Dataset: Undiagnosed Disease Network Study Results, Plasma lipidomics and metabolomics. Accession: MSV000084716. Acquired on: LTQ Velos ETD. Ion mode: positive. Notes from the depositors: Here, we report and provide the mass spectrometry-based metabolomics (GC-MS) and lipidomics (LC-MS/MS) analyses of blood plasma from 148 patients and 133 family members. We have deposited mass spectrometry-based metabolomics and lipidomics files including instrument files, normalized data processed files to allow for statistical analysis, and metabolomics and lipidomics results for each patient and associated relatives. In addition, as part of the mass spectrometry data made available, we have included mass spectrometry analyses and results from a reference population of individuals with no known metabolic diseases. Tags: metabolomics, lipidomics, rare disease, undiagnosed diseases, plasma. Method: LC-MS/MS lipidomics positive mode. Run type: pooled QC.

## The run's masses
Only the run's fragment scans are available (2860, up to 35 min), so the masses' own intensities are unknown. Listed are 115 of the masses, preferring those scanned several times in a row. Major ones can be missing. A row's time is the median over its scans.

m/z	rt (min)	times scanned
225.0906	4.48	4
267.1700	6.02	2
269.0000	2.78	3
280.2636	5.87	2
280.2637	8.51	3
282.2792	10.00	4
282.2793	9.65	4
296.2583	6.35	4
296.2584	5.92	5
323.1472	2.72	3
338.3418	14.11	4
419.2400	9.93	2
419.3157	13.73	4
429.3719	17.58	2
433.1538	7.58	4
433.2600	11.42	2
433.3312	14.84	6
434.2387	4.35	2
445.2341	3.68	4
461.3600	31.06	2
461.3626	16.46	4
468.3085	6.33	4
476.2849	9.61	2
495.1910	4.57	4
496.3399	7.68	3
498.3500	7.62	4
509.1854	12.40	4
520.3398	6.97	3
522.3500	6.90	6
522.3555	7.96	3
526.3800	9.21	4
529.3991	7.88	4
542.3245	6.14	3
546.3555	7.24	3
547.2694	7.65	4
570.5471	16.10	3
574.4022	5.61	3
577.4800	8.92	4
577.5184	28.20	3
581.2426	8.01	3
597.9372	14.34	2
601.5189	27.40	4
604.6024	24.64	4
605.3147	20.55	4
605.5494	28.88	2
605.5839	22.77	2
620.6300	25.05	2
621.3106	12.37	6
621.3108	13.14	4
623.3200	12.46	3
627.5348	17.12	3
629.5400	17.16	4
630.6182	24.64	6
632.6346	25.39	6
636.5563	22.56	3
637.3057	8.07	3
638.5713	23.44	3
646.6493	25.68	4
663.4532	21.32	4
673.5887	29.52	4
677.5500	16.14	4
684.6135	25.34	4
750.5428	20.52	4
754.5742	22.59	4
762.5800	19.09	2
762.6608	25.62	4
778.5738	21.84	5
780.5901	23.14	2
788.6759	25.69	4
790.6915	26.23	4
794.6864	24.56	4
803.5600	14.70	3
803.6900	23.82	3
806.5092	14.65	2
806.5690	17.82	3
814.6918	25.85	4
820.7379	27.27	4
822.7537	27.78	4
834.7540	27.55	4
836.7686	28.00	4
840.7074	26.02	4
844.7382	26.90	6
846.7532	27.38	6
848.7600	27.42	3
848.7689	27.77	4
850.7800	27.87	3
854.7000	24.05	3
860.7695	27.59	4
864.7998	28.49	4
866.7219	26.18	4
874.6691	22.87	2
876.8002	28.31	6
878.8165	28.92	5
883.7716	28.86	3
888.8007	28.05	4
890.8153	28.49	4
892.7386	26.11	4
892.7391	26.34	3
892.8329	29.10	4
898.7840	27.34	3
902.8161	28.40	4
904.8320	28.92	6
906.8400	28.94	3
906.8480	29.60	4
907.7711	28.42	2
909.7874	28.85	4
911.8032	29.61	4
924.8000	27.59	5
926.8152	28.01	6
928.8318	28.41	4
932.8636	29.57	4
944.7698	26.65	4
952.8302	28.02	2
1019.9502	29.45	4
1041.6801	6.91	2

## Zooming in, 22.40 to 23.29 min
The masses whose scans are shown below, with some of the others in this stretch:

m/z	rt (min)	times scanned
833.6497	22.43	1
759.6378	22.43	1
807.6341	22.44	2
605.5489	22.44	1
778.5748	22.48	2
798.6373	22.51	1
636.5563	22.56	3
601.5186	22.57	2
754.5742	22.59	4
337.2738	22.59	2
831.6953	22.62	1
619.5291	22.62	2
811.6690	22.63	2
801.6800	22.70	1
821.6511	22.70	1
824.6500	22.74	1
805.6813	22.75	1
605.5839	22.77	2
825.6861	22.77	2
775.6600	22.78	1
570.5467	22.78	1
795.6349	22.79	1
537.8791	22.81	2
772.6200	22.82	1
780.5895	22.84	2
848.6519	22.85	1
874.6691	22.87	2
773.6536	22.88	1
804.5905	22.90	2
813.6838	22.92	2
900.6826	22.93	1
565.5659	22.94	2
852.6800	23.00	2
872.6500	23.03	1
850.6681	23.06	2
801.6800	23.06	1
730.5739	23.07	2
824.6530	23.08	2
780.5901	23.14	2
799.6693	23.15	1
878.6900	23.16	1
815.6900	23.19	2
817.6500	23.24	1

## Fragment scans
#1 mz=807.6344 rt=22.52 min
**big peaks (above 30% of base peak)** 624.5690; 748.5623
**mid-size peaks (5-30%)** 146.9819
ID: Tentatively the lipid SM 40:2;O2 (C45H89N2O6P, [M+Na]+).
Peaks: 146.9819 C2H5NaO4P+ | 748.5623 C42H80NNaO6P+ (loss of C3H9N)

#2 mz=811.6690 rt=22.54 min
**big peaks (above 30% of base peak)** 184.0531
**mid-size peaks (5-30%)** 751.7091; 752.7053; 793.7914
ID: C47H92N2O6P+; most likely C47H91N2O6P as [M+H]+. No structure assigned. This scan alone may not settle the call.

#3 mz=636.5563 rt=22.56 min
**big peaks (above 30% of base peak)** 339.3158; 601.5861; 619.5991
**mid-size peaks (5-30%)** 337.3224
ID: Reads as inorganic or metal-containing ion.

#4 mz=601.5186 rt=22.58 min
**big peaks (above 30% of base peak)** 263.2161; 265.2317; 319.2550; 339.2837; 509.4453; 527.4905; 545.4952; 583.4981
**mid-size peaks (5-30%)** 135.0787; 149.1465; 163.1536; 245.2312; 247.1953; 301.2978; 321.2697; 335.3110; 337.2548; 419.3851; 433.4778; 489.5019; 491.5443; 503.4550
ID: Ion formula probably C39H69O4+.

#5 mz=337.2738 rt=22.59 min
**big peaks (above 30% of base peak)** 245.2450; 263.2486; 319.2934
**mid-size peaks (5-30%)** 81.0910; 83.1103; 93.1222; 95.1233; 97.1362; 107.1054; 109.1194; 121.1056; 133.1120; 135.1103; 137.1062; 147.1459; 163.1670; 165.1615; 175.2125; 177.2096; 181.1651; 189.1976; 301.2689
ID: Ion formula probably C21H37O3+. This scan alone may not settle the call.

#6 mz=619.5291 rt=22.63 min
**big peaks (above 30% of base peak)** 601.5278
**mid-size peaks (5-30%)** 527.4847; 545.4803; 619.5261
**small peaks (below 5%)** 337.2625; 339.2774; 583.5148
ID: The ion is C39H71O5+. This scan alone may not settle the call. Some main peaks are unassigned, so the spectrum may be mixed.

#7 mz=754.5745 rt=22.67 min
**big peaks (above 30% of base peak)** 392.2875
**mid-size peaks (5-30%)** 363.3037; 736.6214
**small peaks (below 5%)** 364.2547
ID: The ion is C43H81NO7P+. This scan alone may not settle the call.

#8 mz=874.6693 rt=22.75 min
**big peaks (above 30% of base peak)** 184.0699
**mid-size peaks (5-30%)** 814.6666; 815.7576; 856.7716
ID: Ion formula probably C52H93NO7P+.

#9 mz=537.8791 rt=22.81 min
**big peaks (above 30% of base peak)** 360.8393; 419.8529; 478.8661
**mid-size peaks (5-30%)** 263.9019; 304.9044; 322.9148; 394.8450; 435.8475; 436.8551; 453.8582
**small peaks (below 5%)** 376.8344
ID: Reads as inorganic or metal-containing ion.

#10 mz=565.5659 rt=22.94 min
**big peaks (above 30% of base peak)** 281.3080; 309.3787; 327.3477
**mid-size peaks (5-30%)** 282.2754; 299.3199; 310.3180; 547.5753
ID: The ion is C36H73N2O2+. This scan alone may not settle the call.

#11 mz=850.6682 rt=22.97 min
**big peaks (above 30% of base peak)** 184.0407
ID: Ion formula probably C50H93NO7P+.

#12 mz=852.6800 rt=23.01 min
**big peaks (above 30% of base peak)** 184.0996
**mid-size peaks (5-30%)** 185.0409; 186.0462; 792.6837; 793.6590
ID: Ion formula probably C50H95NO7P+. This scan alone may not settle the call.

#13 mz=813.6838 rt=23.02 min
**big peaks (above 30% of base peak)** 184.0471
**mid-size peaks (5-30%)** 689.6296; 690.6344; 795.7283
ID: Ion formula probably C47H94N2O6P+.

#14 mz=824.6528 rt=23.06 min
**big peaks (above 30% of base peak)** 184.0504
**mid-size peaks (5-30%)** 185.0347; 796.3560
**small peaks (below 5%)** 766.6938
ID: The ion is C48H91NO7P+. This scan alone may not settle the call.

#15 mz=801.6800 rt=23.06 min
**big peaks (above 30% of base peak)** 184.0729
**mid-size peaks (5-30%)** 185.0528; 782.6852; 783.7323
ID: SM 41:1;O2, C46H93N2O6P, [M+H]+; sphingomyelin by its class-specific fragments.
Peaks: 184.0729 C5H15NO4P+

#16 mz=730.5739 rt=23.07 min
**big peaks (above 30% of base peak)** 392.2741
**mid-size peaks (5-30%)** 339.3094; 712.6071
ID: The ion is C41H81NO7P+. This scan alone may not settle the call.

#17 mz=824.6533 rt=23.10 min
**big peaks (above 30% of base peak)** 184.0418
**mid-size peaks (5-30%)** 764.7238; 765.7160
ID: Ion formula probably C48H91NO7P+. This scan alone may not settle the call.

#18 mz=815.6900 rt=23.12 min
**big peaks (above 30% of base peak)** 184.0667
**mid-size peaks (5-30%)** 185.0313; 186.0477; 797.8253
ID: Ion formula probably C47H94N2O6P+. The selected precursor is its M+2 isotope peak.

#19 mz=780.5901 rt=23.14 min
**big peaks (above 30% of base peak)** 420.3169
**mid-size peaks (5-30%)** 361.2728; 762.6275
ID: Ion formula probably C45H83NO7P+.
Peaks: 361.2728 C23H37O3+

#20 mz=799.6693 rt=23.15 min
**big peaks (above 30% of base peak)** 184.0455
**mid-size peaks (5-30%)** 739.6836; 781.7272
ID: Ion formula probably C46H92N2O6P+. This scan alone may not settle the call.

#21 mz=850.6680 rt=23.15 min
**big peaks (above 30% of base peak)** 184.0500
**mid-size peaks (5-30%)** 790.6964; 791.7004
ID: Ion formula probably C50H93NO7P+. This scan alone may not settle the call.

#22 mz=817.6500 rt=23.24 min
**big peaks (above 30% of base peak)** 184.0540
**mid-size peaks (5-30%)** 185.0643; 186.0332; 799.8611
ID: Ion formula probably C46H91NO8P+. The selected precursor is its M+1 isotope peak.

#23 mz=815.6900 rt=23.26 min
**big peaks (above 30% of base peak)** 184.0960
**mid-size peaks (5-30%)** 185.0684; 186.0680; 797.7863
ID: Ion formula probably C47H94N2O6P+. The selected precursor is its M+2 isotope peak.

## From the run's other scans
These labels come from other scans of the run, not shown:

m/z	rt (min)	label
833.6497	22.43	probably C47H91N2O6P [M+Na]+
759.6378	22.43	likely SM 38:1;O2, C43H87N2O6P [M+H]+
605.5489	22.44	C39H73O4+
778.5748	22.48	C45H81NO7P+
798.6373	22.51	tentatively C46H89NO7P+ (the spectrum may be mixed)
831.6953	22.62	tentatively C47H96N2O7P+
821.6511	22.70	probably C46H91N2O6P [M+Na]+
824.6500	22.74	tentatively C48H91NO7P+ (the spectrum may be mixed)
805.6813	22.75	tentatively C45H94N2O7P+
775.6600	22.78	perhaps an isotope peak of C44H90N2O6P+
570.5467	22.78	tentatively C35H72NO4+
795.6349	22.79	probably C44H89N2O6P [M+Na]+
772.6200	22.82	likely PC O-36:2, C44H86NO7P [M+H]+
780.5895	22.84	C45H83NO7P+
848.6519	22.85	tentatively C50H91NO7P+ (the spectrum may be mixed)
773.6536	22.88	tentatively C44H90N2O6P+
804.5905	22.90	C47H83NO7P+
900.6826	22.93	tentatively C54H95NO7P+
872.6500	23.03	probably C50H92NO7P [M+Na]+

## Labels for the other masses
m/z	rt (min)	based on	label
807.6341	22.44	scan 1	tentatively SM 40:2;O2, C45H89N2O6P [M+Na]+
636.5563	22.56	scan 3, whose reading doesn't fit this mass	not assigned
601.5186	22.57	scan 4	tentatively C39H69O4+
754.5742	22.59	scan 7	probably C43H81NO7P+
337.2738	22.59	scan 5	tentatively C21H37O3+
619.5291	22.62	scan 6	probably C39H71O5+ (the spectrum may be mixed)
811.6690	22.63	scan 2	probably C47H91N2O6P [M+H]+
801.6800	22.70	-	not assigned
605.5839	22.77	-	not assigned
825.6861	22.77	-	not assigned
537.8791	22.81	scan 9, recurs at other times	probably an inorganic or metal-containing ion (perhaps background, or a peak's tail)
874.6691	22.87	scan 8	tentatively C52H93NO7P+
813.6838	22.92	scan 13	tentatively C47H94N2O6P+
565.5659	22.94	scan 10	probably C36H73N2O2+
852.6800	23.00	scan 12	tentatively C50H95NO7P+
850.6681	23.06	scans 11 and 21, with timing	probably [M+H]+ of the molecule that gives 872.6500 (C50H92NO7P)
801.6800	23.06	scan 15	SM 41:1;O2, C46H93N2O6P [M+H]+
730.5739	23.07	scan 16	probably C41H81NO7P+
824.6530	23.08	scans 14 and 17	probably C48H91NO7P+
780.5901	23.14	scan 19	tentatively C45H83NO7P+
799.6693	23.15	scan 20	tentatively C46H92N2O6P+
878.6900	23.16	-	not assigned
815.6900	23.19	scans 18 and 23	perhaps an isotope peak of C47H94N2O6P+
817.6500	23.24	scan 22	perhaps an isotope peak of C46H91NO8P+

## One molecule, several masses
- At 23.03 min, 2 masses probably come from one molecule, C50H92NO7P: 872.6500 [M+Na]+ and 850.6681 [M+H]+.